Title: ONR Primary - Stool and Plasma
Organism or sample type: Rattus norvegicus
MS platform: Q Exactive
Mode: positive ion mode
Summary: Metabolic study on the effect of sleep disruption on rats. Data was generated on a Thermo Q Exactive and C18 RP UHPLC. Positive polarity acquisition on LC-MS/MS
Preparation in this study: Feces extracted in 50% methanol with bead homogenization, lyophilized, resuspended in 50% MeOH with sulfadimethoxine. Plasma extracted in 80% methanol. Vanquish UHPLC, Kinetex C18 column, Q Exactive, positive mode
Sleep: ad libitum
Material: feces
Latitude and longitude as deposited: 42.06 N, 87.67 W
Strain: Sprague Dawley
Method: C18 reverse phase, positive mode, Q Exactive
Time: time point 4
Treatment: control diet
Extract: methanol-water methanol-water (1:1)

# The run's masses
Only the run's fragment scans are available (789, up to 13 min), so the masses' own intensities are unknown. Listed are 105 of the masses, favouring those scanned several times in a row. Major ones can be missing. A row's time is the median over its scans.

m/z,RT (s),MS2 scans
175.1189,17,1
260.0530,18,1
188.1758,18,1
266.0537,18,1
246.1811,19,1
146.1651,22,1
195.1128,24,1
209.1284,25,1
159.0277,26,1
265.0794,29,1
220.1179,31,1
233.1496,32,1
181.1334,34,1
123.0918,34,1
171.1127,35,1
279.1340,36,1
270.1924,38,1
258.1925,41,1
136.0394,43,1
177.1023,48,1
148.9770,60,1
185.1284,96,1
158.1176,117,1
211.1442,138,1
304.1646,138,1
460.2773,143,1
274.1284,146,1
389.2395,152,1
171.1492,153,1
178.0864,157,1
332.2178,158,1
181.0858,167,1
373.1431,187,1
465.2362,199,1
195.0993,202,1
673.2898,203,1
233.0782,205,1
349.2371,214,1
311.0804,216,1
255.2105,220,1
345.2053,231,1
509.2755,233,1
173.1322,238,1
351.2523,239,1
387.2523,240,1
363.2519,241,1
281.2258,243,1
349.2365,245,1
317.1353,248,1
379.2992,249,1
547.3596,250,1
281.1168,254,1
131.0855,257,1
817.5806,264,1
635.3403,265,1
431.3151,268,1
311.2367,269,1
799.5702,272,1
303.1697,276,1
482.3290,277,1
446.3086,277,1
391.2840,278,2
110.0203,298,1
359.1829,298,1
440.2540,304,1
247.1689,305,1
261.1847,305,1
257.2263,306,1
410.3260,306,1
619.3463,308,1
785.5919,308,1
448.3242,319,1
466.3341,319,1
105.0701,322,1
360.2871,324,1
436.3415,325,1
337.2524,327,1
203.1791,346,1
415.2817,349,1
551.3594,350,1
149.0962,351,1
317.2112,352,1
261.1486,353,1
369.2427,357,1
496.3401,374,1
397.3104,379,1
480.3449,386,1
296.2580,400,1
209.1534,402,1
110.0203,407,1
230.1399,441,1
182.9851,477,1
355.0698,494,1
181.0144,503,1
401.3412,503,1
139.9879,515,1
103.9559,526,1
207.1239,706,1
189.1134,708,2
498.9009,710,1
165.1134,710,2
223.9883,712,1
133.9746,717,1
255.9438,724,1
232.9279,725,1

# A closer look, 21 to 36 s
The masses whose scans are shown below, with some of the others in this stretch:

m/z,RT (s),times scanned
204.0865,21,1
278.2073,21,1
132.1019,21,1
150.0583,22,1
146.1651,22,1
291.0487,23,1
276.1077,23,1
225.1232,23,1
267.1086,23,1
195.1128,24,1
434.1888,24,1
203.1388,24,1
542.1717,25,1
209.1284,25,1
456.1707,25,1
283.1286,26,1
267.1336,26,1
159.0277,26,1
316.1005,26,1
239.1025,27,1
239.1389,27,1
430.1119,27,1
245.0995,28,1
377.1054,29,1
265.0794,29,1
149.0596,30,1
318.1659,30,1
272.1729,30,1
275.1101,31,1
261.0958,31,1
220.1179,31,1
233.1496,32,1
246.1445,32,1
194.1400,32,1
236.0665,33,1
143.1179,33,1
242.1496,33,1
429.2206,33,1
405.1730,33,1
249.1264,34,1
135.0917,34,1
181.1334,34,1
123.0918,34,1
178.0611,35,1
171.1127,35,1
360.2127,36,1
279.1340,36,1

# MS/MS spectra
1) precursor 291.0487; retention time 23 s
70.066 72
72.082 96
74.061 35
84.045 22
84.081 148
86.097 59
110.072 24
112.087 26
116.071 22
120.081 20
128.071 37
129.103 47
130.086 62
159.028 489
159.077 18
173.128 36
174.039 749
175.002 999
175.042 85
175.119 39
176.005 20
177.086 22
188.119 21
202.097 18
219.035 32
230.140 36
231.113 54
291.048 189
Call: Ion C10H12KN4O4+, likely [M+K]+ of C10H12N4O4; structure open. This ion alone may not settle the call. Confidence 0.77.
Peak assignments:
70.066 C4H8N+
72.082 C4H10N+
84.081 C5H10N+
174.039 C4H6N4O4+•
175.002 C5H4KN4O+
291.048 precursor

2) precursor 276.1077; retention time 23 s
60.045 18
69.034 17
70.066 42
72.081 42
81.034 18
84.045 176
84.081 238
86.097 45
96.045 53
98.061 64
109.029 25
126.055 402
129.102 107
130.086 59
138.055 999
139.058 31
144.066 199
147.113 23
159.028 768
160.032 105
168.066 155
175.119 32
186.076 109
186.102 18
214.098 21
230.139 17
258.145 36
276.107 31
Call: Likely N-Acetylmuramic Acid, CC(=O)NC1C(O)OC(CO)C(O)C1OC(C)C(=O)O (C11H19NO8, [M+H-H2O]+). Confidence 0.72. Class: Organooxygen compounds.
Ranked candidates:
N-Acetylmuramic Acid, CC(=O)NC1C(O)OC(CO)C(O)C1OC(C)C(=O)O as [M+H-H2O]+, p=72%
CC(O)=NC1C2OCC(O2)C(O)C1OC(C)C(=O)O as [M+H]+, p=17%
other, p=11%
Peak assignments:
70.066 C4H8N+
72.081 C4H10N+
84.045 C4H6NO+
84.081 C5H10N+
86.097 C5H12N+
96.045 C5H6NO+
98.061 C5H8NO+
126.055 C6H8NO2+
130.086 C6H12NO2+
138.055 C7H8NO2+
144.066 C6H10NO3+
168.066 C8H10NO3+
186.076 C8H12NO4+ (C3H6O3 lost)
276.107 precursor

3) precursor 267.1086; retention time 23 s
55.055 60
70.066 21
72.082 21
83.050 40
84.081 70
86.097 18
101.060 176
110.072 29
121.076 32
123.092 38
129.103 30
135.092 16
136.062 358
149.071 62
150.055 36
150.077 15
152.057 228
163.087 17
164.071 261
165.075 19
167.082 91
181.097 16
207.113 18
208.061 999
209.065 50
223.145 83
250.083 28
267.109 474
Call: Low-mass fragments fit 167.082 C8H11N2O2+, 136.062 C5H6N5+, 101.060 C5H9O2+, 84.081 C5H10N+. Often a marker: 136.062 (protonated adenine); isomers are possible.

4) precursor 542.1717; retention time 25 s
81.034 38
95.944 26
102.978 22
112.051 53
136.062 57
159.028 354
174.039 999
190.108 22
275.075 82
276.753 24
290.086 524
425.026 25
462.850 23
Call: Low-mass fragments fit 136.062 C5H6N5+, 112.051 C4H6N3O+.

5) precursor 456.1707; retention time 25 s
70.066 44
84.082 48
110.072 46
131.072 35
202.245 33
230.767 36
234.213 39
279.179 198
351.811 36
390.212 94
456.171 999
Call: Ion C17H31N5NaO4S2+, likely [M+Na]+ of C17H31N5O4S2; structure open. This ion alone may not settle the call. Confidence 0.81.
Peak assignments:
70.066 C4H8N+
84.082 C5H10N+
110.072 C5H8N3+
131.072 C9H9N+•
279.179 C12H24N4NaO2+
390.212 C17H29N5NaO4+ (H2S2 lost)
456.171 precursor

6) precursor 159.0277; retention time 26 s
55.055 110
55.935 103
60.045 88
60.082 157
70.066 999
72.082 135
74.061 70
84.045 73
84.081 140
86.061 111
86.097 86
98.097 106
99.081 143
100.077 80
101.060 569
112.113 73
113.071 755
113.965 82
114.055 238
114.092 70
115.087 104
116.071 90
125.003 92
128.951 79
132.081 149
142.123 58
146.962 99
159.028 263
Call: Likely inorganic or metal-containing ion. This scan alone may not settle the call. Confidence 0.78.

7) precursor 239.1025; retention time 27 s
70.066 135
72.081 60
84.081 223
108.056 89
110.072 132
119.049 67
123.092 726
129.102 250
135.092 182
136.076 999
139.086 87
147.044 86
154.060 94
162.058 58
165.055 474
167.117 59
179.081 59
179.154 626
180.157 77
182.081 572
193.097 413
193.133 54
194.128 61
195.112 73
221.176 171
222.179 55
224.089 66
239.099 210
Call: [M+H]+ of C11H14N2O4; probably Gly-Tyr, NCC(=O)NC(Cc1ccc(O)cc1)C(=O)O or a near isomer. Confidence 0.76. Class: Carboxylic acids and derivatives.
Peak assignments:
70.066 C4H8N+
72.081 C4H10N+
84.081 C5H10N+
119.049 C8H7O+
123.092 C7H11N2+
135.092 C8H11N2+
136.076 C8H10NO+
147.044 C9H7O2+ (C2H8N2O2 lost)
165.055 C9H9O3+ (C2H6N2O lost)
179.081 C9H11N2O2+ (C2H4O2 lost)
182.081 C9H12NO3+ (C2H3NO lost)
193.097 C10H13N2O2+ (CH2O2 lost)
195.112 C10H15N2O2+ (CO2 lost)

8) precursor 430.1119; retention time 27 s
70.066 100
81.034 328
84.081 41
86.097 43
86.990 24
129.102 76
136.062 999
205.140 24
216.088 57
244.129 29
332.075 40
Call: Best ion formula, uncertain: C15H21N5O8P+. Confidence 0.70.
Peak assignments:
70.066 C4H8N+
81.034 C5H5O+
84.081 C5H10N+
86.097 C5H12N+
129.102 C6H13N2O+
136.062 C5H6N5+

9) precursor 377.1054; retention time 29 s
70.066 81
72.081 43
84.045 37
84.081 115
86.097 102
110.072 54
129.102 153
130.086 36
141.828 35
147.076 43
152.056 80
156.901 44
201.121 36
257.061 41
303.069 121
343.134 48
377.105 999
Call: Low-mass fragments fit 130.086 C6H12NO2+, 129.102 C6H13N2O+, 110.072 C5H8N3+, 86.097 C5H12N+, 84.081 C5H10N+, 84.045 C4H6NO+, 72.081 C4H10N+. Often a marker: 110.072 (histidine immonium), 86.097 (leucine or isoleucine immonium), 84.081 (lysine or pipecolate immonium); isomers are possible.

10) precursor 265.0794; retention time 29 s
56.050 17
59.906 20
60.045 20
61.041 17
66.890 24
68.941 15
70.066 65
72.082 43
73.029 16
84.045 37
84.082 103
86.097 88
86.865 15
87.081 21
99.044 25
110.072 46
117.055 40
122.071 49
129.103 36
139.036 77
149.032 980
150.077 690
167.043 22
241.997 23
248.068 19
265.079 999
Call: Likely Thymidine, Cc1cn(C2CC(O)C(CO)O2)c(=O)[nH]c1=O (C10H14N2O5, [M+Na]+). Confidence 0.83. Class: Pyrimidine nucleosides.
Ranked candidates for C10H14N2O5 [M+Na]+:
Thymidine, Cc1cn(C2CC(O)C(CO)O2)c(=O)[nH]c1=O, p=83%
other, p=17%
Peak assignments:
70.066 C4H8N+
72.082 C4H10N+
84.082 C5H10N+
86.097 C5H12N+
117.055 C5H9O3+ (*C1CC(O)C(CO)O1)
139.036 C5H8NaO3+
149.032 C5H6N2NaO2+
265.079 precursor

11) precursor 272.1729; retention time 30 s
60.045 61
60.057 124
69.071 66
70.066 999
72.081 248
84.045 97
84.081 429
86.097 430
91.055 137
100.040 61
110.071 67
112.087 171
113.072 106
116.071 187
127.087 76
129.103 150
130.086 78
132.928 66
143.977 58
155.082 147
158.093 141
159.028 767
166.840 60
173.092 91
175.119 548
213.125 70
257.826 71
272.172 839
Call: Low-mass fragments fit 158.093 C6H12N3O2+, 155.082 C7H11N2O2+, 129.103 C6H13N2O+, 127.087 C6H11N2O+, 113.072 C5H9N2O+, 112.087 C5H10N3+, 110.071 C5H8N3+, 91.055 C7H7+, 86.097 C5H12N+, 84.081 C5H10N+, 84.045 C4H6NO+, 72.081 C4H10N+, 70.066 C4H8N+, 69.071 C5H9+. Often a marker: 86.097 (leucine or isoleucine immonium), 84.081 (lysine or pipecolate immonium), 70.066 (proline immonium); isomers are possible.

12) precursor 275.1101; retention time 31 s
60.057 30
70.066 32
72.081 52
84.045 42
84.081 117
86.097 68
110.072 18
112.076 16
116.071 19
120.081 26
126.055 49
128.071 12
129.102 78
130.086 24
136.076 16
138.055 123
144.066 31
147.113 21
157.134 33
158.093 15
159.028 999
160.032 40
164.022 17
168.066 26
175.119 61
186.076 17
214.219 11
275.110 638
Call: Low-mass fragments fit 138.055 C7H8NO2+, 129.102 C6H13N2O+, 84.081 C5H10N+, 72.081 C4H10N+.

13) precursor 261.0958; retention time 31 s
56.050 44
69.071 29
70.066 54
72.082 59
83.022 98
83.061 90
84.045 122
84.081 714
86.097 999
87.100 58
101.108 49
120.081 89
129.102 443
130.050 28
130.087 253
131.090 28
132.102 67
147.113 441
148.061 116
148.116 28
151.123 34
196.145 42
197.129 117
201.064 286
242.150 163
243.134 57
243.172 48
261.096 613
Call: Best ion formula, uncertain: C10H14N4NaO3+. This ion alone may not settle the call. Confidence 0.66.
Peak assignments:
56.050 C3H6N+
70.066 C4H8N+
72.082 C4H10N+
83.061 C4H7N2+
84.045 C4H6NO+
84.081 C5H10N+
86.097 C5H12N+
120.081 C8H10N+
129.102 C6H13N2O+
130.087 C6H12NO2+
201.064 C9H10N2NaO2+ (CH4N2O lost)
261.096 precursor

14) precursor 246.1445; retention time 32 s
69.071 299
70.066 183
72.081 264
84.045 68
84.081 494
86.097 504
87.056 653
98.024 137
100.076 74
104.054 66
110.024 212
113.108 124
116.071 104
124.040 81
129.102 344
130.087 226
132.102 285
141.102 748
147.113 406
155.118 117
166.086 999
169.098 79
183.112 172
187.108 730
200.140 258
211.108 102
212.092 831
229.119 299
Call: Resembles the [M+H]+ spectrum of aspartylleucine (CC(C)CC(NC(=O)C(N)CC(=O)O)C(=O)O, m/z 247.1288); the precursor differs by +HN -O. Ion C10H20N3O4+, neutral C10H19N3O4. The scaffold is a hypothesis.
Peak assignments:
69.071 C5H9+
70.066 C4H8N+
72.081 C4H10N+
84.045 C4H6NO+
84.081 C5H10N+
86.097 C5H12N+
87.056 C3H7N2O+
98.024 C4H4NO2+
110.024 C5H4NO2+
113.108 C6H13N2+
116.071 C5H10NO2+
124.040 C6H6NO2+
129.102 C6H13N2O+
132.102 C6H14NO2+
141.102 C7H13N2O+
155.118 C8H15N2O+ (C2H5NO3 lost)
166.086 C9H12NO2+
169.098 C8H13N2O2+ (C2H7NO2 lost)
187.108 C8H15N2O3+ (C2H5NO lost)
200.140 C9H18N3O2+ (CH2O2 lost)
211.108 C10H15N2O3+ (H2O + NH3 lost)
229.119 C10H17N2O4+ (NH3 lost)

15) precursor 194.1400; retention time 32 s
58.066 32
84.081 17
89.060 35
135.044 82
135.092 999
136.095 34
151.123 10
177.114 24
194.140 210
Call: Ion C9H16N5+, likely [M+H]+ of C9H15N5; structure open. Confidence 0.92.
Peak assignments:
135.092 C8H11N2+ (CH5N3 lost)
194.140 precursor

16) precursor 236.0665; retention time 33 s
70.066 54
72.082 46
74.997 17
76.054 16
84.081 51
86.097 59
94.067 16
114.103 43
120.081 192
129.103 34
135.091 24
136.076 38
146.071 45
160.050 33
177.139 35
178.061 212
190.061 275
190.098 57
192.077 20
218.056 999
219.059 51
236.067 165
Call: Ion C10H10N3O4+, likely [M+H]+ of C10H9N3O4; structure open. Confidence 0.93.
Peak assignments:
120.081 C8H10N+
146.071 C8H8N3+ (C2H2O4 lost)
178.061 C8H8N3O2+ (C2H2O2 lost)
190.061 C9H8N3O2+ (CH2O2 lost)
218.056 C10H8N3O3+ (H2O lost)
236.067 precursor

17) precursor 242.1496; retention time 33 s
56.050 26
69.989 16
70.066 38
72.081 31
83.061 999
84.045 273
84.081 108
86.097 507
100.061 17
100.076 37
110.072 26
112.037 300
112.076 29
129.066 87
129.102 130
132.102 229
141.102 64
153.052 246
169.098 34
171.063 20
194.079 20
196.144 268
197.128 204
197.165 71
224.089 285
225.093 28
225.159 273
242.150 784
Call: The ion is C11H20N3O3+. Confidence 0.99. Class: Carboxylic acids and derivatives.
Ranked candidates:
Gln-Leu, CC(C)CC(NC(=O)C(N)CCC(N)=O)C(=O)O as [M+H-H2O]+, p=8%
CC(C)CC1NC(=O)C(CCC(N)=O)NC1=O as [M+H]+, p=6%
Gln-Ile, CCC(C)C(NC(=O)C(N)CCC(N)=O)C(=O)O as [M+H-H2O]+, p=3%
other, p=83%
Peak assignments:
83.061 C4H7N2+
84.045 C4H6NO+
84.081 C5H10N+
86.097 C5H12N+
129.066 C5H9N2O2+
129.102 C6H13N2O+
132.102 C6H14NO2+
141.102 C7H13N2O+
196.144 C10H18N3O+ (CH2O2 lost)
197.128 C10H17N2O2+ (CH3NO lost)
242.150 precursor

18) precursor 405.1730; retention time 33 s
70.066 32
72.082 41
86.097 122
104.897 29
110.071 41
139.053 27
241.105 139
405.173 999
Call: Low-mass fragments fit 110.071 C5H8N3+, 86.097 C5H12N+, 72.082 C4H10N+, 70.066 C4H8N+. Often a marker: 110.071 (histidine immonium), 86.097 (leucine or isoleucine immonium), 70.066 (proline immonium); isomers are possible. Candidate ion formulas, none certain: C14H25N6O8+ 0.26.

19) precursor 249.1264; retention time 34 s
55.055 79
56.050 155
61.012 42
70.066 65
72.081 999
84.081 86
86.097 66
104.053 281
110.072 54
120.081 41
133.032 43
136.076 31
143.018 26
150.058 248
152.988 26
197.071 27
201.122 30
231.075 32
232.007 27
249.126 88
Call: C10H20N2O3S, [M+H]+: CSCCC(NC(=O)C(N)C(C)C)C(=O)O or an isomer (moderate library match). Compound class: Organic acids and derivatives / Carboxylic acids and derivatives.
Peak assignments:
55.055 C4H7+
56.050 C3H6N+
70.066 C4H8N+
72.081 C4H10N+
84.081 C5H10N+
86.097 C5H12N+
104.053 C4H10NS+
133.032 C5H9O2S+
150.058 C5H12NO2S+ (C5H9NO lost)
249.126 precursor

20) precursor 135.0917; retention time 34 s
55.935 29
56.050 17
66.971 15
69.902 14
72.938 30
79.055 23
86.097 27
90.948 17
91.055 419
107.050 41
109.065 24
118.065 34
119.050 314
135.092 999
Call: The ion is C8H11N2+. Confidence 0.99.
Peak assignments:
79.055 C6H7+ (C2H4N2 lost)
91.055 C7H7+ (CH4N2 lost)
118.065 C8H8N+ (NH3 lost)
135.092 precursor

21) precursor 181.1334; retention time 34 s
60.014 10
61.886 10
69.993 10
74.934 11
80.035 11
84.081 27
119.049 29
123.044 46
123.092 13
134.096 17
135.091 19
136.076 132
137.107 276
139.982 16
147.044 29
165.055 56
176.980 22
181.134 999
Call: The ion is C10H17N2O+. Confidence 0.90.
Peak assignments:
84.081 C5H10N+ (C5H7NO lost)
123.092 C7H11N2+ (C3H6O lost)
134.096 C9H12N+ (CH5NO lost)
136.076 C8H10NO+ (C2H7N lost)
137.107 C8H13N2+ (C2H4O lost)
181.134 precursor

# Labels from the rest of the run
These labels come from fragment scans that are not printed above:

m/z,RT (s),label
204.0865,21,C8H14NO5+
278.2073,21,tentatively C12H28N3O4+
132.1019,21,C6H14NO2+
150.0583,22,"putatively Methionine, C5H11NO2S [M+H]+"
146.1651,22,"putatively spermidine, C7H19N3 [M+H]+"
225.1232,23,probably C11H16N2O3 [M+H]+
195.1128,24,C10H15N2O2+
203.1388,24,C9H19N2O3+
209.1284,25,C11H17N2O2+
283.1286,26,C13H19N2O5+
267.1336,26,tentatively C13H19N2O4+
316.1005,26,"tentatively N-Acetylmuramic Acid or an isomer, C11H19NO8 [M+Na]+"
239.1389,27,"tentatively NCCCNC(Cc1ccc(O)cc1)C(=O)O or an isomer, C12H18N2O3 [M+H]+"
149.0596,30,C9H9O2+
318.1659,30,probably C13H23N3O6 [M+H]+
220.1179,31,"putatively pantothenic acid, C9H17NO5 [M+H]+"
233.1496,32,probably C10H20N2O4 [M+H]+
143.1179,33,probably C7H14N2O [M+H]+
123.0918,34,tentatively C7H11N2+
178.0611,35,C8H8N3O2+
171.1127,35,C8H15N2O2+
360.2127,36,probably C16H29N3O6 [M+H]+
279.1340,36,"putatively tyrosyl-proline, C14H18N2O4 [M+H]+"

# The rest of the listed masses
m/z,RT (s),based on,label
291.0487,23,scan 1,probably C10H12N4O4 [M+K]+
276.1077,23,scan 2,"likely N-Acetylmuramic Acid, C11H19NO8 [M+H-H2O]+"
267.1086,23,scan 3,unassigned
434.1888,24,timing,probably [M+H]+ of the molecule that gives 456.1707 (C17H31N5O4S2)
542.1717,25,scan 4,unassigned
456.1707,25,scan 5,probably C17H31N5O4S2 [M+Na]+
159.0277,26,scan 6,probably an inorganic or metal-containing ion
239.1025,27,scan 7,"likely Gly-Tyr or an isomer, C11H14N2O4 [M+H]+"
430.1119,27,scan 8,tentatively C15H21N5O8P+
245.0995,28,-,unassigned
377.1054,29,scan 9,unassigned
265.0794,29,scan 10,"likely Thymidine, C10H14N2O5 [M+Na]+"
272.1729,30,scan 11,unassigned
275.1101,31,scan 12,unassigned
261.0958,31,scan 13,tentatively C10H14N4NaO3+
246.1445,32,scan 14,probably C10H19N3O4 [M+H]+
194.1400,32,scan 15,probably C9H15N5 [M+H]+
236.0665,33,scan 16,probably C10H9N3O4 [M+H]+
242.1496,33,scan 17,C11H20N3O3+
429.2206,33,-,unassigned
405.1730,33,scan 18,unassigned
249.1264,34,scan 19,"tentatively CSCCC(NC(=O)C(N)C(C)C)C(=O)O or an isomer, C10H20N2O3S [M+H]+"
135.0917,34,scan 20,C8H11N2+
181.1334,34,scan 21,C10H17N2O+

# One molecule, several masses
- At 25 s, 2 masses probably come from one molecule, C17H31N5O4S2: 456.1707 [M+Na]+ and 434.1888 [M+H]+.